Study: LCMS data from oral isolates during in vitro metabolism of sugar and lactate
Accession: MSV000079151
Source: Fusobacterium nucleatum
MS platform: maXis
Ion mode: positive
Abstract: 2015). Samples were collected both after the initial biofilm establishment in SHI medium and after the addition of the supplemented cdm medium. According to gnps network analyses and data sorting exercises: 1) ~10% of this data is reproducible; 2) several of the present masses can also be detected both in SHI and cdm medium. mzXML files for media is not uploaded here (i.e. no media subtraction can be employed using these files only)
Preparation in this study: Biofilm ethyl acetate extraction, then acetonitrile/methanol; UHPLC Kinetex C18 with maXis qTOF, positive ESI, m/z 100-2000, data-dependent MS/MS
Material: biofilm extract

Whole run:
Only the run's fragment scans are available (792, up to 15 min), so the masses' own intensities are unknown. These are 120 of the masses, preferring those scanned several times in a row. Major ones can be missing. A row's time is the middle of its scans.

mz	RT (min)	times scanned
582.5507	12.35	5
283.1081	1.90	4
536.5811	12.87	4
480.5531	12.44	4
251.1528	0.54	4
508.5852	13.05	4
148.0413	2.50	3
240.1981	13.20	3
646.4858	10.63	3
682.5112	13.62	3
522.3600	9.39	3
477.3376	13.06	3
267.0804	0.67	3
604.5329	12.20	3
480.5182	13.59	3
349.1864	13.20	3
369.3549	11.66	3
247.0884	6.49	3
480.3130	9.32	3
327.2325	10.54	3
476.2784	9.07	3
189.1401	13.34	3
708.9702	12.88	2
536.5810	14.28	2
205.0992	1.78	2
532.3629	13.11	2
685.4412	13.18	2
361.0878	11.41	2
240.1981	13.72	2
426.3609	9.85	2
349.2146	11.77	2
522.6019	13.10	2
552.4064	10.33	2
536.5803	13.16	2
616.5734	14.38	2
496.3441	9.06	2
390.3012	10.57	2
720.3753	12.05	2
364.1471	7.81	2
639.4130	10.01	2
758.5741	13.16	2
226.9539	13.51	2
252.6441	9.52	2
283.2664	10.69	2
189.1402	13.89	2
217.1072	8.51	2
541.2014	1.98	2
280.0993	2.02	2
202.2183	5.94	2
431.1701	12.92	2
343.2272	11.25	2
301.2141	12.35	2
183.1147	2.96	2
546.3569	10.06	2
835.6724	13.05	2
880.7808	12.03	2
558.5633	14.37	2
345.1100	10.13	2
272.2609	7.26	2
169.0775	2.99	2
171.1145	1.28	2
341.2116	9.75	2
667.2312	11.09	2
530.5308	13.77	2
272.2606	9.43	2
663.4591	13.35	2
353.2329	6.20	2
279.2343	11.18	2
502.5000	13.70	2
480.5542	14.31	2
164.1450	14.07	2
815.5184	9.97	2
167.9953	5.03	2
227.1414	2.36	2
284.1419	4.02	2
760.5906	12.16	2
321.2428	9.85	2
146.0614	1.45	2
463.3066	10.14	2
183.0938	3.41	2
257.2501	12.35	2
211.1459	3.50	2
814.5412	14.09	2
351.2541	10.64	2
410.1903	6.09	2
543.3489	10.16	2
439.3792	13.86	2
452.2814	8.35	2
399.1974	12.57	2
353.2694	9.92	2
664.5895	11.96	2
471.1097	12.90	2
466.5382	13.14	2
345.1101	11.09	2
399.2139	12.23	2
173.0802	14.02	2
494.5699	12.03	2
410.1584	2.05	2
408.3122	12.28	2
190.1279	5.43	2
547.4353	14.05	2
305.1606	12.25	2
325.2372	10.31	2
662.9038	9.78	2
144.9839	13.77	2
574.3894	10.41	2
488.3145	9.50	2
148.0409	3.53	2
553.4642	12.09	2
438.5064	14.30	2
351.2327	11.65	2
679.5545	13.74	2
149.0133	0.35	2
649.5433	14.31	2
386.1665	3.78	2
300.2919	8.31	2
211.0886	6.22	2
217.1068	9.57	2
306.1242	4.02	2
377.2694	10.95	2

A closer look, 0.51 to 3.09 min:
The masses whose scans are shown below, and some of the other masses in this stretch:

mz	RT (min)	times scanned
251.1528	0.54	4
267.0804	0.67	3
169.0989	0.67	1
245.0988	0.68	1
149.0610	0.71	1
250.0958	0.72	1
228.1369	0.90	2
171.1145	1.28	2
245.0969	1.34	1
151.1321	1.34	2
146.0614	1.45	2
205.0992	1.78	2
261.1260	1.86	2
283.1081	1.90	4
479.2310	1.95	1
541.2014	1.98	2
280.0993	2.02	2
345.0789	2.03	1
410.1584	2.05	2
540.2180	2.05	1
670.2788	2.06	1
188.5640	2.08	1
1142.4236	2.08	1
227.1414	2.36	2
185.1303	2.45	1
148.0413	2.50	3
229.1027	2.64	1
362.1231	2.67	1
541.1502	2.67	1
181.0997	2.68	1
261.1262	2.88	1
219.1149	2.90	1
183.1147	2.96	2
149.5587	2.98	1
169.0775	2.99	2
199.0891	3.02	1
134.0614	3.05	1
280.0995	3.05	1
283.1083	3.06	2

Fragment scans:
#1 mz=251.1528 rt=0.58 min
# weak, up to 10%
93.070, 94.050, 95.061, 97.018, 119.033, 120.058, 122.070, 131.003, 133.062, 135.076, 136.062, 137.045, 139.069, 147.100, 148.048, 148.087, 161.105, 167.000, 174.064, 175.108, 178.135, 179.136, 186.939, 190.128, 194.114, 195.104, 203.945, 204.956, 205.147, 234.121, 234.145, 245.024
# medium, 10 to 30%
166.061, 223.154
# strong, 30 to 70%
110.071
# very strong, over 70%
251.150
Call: Tentative composition C12H19N4O2+. (p = 0.58).
Assigned peaks:
93.070 = C7H9+
95.061 = C5H7N2+
110.071 = C5H8N3+
122.070 = C6H8N3+
137.045 = C5H5N4O+
148.087 = C8H10N3+
161.105 = C10H13N2+ (C2H6N2O2 lost)
166.061 = C7H8N3O2+ (C5H11N lost)
174.064 = C9H8N3O+
178.135 = C10H16N3+ (C2H3NO2 lost)
223.154 = C11H19N4O+ (CO lost)
234.121 = C12H16N3O2+ (NH3 lost)
251.150 = C12H19N4O2+ (precursor)

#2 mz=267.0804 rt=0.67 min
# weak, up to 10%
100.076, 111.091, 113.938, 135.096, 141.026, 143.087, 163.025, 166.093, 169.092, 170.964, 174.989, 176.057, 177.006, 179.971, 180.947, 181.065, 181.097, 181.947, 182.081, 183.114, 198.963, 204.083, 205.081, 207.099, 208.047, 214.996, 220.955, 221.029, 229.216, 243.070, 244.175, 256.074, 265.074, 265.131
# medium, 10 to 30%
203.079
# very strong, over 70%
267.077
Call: Tentative composition C10H16N2NaO3S+. This scan alone may not settle the call.

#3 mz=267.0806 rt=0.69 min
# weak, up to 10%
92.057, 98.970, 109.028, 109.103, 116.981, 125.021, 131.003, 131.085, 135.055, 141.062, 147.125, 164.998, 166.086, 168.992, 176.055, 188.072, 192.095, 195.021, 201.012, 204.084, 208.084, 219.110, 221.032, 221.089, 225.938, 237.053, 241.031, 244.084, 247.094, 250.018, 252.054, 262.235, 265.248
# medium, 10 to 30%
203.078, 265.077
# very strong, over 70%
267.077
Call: Tentative composition C10H16N2NaO3S+. This scan alone may not settle the call. (p = 0.65).
Structure candidates for C10H16N2O3S [M+Na]+, most likely first:
Cyclo(L-Pro-OMet), C[S+]([O-])CCC1NC(=O)C2CCCN2C1=O: 22%
none of these: 78%
Assigned peaks:
109.028 = C6H5O2+
125.021 = C4H6NaO3+
131.085 = C10H11+
135.055 = C7H7N2O+
141.062 = C4H10N2NaO2+
164.998 = C6H6NaO2S+
166.086 = C9H12NO2+
168.992 = C5H6NaO3S+ (C5H10N2 lost)
203.078 = C9H12N2NaO2+ (CH4OS lost)
219.110 = C10H16N2NaO2+ (OS lost)
221.089 = C9H14N2NaO3+ (CH2S lost)
267.077 = C10H16N2NaO3S+ (precursor)

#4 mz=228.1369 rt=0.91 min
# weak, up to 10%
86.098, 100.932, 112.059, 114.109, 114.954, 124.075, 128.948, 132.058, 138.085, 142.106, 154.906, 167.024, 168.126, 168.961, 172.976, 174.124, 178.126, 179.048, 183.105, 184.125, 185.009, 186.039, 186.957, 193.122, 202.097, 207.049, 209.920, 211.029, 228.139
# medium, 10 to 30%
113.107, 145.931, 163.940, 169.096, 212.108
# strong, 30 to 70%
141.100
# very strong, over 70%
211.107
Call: Ion C10H18N3O3+, likely [M+H]+ of C10H17N3O3; structure open. (p = 0.88). Class: Carboxylic acids and derivatives. This scan alone may not settle the call.
Structure candidates for C10H17N3O3 [M+H]+, most likely first:
CC(C)CC1NC(=O)C(CC(N)=O)NC1=O: 18%
Cordycedipeptide A, CCC(C)C1NC(=O)C(CC(N)=O)NC1=O: 7%
none of these: 75%
Assigned peaks:
86.098 = C5H12N+
113.107 = C6H13N2+
124.075 = C7H10NO+
138.085 = C3H12N3O3+ (C7H6 lost)
141.100 = C7H13N2O+ (C3H5NO2 lost)
169.096 = C8H13N2O2+ (C2H5NO lost)
174.124 = C7H16N3O2+ (C3H2O lost)
211.107 = C10H15N2O3+ (NH3 lost)

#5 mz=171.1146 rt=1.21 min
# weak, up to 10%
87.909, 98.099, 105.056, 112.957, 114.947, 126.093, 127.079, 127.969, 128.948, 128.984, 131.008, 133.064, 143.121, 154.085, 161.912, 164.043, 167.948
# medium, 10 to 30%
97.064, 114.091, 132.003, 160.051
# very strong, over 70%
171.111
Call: Tentative composition C8H15N2O2+. This scan alone may not settle the call.

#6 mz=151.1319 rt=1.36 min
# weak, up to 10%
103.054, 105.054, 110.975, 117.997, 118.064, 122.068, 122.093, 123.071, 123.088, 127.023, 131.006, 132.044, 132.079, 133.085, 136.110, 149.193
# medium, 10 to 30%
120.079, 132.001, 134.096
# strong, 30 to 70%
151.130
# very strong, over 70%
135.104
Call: Formula: undetermined. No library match.

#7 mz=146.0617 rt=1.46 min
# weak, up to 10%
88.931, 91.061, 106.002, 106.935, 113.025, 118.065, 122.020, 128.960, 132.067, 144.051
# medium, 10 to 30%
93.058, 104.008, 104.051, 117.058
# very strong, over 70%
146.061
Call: The ion is C9H8NO+. This scan alone may not settle the call.

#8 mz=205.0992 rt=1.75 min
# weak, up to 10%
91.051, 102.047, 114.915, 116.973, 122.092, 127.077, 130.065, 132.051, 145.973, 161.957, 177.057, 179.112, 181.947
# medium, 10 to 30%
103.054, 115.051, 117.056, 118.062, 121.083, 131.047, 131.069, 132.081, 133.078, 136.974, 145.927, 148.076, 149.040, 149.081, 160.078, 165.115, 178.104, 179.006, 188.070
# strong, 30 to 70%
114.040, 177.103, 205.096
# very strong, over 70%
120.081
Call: The ion is C11H13N2O2+. (p = 0.97).
Assigned peaks:
91.051 = C2H7N2O2+
103.054 = C8H7+
115.051 = C4H7N2O2+ (C7H6 lost)
120.081 = C8H10N+ (C3H3NO2 lost)
127.077 = C7H11O2+ (C4H2N2 lost)
130.065 = C9H8N+ (C2H5NO2 lost)
132.081 = C9H10N+ (C2H3NO2 lost)
133.078 = C8H9N2+ (C3H4O2 lost)
148.076 = C9H10NO+ (C2H3NO lost)
177.103 = C10H13N2O+ (CO lost)
188.070 = C11H10NO2+ (NH3 lost)
205.096 = C11H13N2O2+ (precursor)

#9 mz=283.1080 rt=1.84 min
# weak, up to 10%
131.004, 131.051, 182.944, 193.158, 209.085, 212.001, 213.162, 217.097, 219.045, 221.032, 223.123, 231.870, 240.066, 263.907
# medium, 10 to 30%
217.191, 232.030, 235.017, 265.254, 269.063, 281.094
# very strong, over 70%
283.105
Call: Tentative composition C14H16N2NaO3+. This ion alone may not settle the call.

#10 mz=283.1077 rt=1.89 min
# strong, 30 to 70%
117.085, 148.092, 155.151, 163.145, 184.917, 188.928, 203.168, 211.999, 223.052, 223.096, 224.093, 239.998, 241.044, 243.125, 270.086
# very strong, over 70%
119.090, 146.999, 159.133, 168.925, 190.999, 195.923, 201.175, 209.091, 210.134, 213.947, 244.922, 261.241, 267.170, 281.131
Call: The ion is C14H16N2NaO3+. This ion alone may not settle the call. Much of the strong signal is not assigned to this ion.

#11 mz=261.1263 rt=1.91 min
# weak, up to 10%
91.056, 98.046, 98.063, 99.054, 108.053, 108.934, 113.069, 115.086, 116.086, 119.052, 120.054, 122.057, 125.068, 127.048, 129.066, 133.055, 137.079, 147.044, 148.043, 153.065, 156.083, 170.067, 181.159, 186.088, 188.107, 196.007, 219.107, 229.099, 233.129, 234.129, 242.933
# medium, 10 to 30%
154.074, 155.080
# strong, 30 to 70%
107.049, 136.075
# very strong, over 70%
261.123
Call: Likely cyclo(tyrosyl-prolyl), O=C1NC(Cc2ccc(O)cc2)C(=O)N2CCCC12 or a close isomer (C14H16N2O3, [M+H]+). (p = 0.81).
Assigned peaks:
99.054 = C4H7N2O+
107.049 = C7H7O+
113.069 = C5H9N2O+
127.048 = C5H7N2O2+
129.066 = C5H9N2O2+
136.075 = C8H10NO+
147.044 = C9H7O2+
153.065 = C7H9N2O2+
155.080 = C7H11N2O2+
188.107 = C12H14NO+ (C2H3NO2 lost)
229.099 = C13H13N2O2+ (CH4O lost)
233.129 = C13H17N2O2+ (CO lost)
261.123 = C14H17N2O3+ (precursor)

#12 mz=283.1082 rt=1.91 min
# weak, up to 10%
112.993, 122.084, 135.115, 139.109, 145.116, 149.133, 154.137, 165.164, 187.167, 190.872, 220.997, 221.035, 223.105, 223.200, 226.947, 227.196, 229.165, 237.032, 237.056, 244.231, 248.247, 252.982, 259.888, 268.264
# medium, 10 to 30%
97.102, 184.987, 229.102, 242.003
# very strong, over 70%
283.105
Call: Comes out with scan 11, and together they fit one molecule, C14H16N2O3, as [M+H]+ there and [M+Na]+ here. That would make the ion C14H16N2NaO3+.

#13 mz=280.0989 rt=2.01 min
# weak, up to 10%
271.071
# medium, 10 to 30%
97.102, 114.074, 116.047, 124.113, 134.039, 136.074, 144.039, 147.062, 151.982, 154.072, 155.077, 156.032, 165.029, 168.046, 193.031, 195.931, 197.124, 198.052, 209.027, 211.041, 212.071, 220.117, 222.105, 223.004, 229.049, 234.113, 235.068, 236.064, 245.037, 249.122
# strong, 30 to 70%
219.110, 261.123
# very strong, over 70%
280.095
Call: Losses from the precursor: C6H10O4 to 134.039. Small ions: 124.113 C8H14N+, 97.102 C7H13+. Formula: undetermined. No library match.

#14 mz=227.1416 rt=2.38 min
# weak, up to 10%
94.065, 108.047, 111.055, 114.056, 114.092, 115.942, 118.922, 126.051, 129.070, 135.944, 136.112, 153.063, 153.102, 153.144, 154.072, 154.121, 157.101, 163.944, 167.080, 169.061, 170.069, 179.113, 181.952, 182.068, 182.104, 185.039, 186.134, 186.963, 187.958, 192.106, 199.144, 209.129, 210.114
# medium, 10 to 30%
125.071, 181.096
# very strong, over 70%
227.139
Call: Ion C11H19N2O3+, likely [M+H]+ of C11H18N2O3; structure open. This scan alone may not settle the call. (p = 0.91).
Assigned peaks:
94.065 = C6H8N+
111.055 = C5H7N2O+
114.056 = C5H8NO2+
114.092 = C6H12NO+
125.071 = C6H9N2O+
129.070 = C10H9+
136.112 = C9H14N+ (C2H5NO3 lost)
153.102 = C8H13N2O+ (C3H6O2 lost)
154.121 = C9H16NO+ (C2H3NO2 lost)
167.080 = C8H11N2O2+ (C3H8O lost)
169.061 = C7H9N2O3+ (C4H10 lost)
181.096 = C9H13N2O2+ (C2H6O lost)
199.144 = C10H19N2O2+ (CO lost)
209.129 = C11H17N2O2+ (H2O lost)
210.114 = C11H16NO3+ (NH3 lost)
227.139 = C11H19N2O3+ (precursor)

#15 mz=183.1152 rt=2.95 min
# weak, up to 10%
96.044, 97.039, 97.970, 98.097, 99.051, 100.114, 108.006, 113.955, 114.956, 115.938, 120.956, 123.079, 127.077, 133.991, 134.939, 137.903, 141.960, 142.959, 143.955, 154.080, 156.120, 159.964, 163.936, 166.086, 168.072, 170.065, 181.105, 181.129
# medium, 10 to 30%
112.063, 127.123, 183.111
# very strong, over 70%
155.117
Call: Ion C9H15N2O2+, likely [M+H]+ of C9H14N2O2; structure open. This scan alone may not settle the call. (p = 0.73).
Structure candidates for C9H14N2O2 [M+H]+, most likely first:
Cyclo(dehydroala-Leu), C=C1NC(=O)C(CC(C)C)NC1=O: 22%
Brevibactin B, CC=C1NC(=O)C(C(C)C)NC1=O: 4%
none of these: 74%
Assigned peaks:
96.044 = C5H6NO+ (C4H9NO lost)
97.039 = C4H5N2O+ (C5H10O lost)
98.097 = C6H12N+ (C3H3NO2 lost)
123.079 = C8H11O+ (CH4N2O lost)
127.077 = C7H11O2+ (C2H4N2 lost)
127.123 = C7H15N2+ (C2O2 lost)
155.117 = C8H15N2O+ (CO lost)

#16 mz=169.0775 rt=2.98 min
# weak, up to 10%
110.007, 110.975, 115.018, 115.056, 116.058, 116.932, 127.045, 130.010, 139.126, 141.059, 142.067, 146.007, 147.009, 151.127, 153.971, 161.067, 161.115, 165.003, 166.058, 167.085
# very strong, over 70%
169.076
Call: Tentative composition C11H9N2+. This scan alone may not settle the call.

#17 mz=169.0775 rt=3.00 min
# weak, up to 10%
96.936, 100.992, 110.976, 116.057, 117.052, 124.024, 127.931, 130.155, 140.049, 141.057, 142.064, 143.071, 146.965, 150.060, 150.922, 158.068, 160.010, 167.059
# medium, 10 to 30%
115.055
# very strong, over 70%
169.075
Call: Ion C11H9N2+, likely [M+H]+ of C11H8N2; structure open. (p = 0.91).
Assigned peaks:
115.055 = C9H7+ (C2H2N2 lost)
140.049 = C10H6N+ (CH3N lost)
142.064 = C10H8N+ (HCN lost)
169.075 = C11H9N2+ (precursor)

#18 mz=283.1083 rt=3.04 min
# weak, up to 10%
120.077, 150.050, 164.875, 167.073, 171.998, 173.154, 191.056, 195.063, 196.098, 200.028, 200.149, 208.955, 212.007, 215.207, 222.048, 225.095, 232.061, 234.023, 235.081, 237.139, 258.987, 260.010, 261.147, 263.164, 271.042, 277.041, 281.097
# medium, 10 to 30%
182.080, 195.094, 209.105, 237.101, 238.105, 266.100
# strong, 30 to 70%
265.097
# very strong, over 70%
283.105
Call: Ion C16H15N2O3+, likely [M+H]+ of C16H14N2O3; structure open.

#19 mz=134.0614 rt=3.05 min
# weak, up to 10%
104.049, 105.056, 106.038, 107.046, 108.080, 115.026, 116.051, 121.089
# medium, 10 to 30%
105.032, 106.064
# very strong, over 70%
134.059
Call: Tentative composition C8H8NO+. This spectrum alone may not be enough to confirm it. (p = 0.55).
Assigned peaks:
104.049 = C7H6N+ (CH2O lost)
105.032 = C7H5O+ (CH3N lost)
106.064 = C7H8N+ (CO lost)
134.059 = C8H8NO+ (precursor)

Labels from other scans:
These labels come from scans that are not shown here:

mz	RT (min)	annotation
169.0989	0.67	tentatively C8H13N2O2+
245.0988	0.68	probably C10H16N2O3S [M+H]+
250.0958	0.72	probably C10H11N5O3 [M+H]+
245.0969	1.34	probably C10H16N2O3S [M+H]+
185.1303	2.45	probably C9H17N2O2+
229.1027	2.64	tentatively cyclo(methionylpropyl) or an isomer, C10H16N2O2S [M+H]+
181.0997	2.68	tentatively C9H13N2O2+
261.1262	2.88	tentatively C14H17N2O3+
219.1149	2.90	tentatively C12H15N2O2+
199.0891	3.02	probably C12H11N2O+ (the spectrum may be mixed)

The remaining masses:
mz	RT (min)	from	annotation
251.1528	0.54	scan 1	tentatively C12H19N4O2+
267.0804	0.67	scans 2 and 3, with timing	probably [M+Na]+ of the molecule that gives 245.0988 (C10H16N2O3S)
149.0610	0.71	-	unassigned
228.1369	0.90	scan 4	probably C10H17N3O3 [M+H]+
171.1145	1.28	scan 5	tentatively C8H15N2O2+
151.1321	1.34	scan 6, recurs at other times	unassigned (perhaps background, or a peak's tail)
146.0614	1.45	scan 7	probably C9H8NO+
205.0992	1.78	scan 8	C11H13N2O2+
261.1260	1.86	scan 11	likely cyclo(tyrosyl-prolyl) or an isomer, C14H16N2O3 [M+H]+
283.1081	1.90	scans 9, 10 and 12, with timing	probably [M+Na]+ of the molecule that gives 261.1260 (likely cyclo(tyrosyl-prolyl) or an isomer)
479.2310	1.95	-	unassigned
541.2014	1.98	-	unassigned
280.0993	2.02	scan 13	unassigned
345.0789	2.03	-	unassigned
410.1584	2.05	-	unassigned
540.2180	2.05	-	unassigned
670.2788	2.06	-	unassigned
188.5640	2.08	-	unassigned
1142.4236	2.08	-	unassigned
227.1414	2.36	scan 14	probably C11H18N2O3 [M+H]+
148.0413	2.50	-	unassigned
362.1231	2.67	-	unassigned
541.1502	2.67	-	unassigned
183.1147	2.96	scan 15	probably C9H14N2O2 [M+H]+
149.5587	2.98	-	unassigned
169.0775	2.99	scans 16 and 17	probably C11H8N2 [M+H]+
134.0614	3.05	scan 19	tentatively C8H8NO+
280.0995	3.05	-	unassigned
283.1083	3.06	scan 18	probably C16H14N2O3 [M+H]+

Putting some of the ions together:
- At 0.68 min, 2 masses probably come from one molecule, C10H16N2O3S: 245.0988 [M+H]+ and 267.0804 [M+Na]+.
- At 1.86 min, 2 masses probably come from one molecule, likely cyclo(tyrosyl-prolyl) or an isomer (C14H16N2O3): 261.1260 [M+H]+ and 283.1081 [M+Na]+.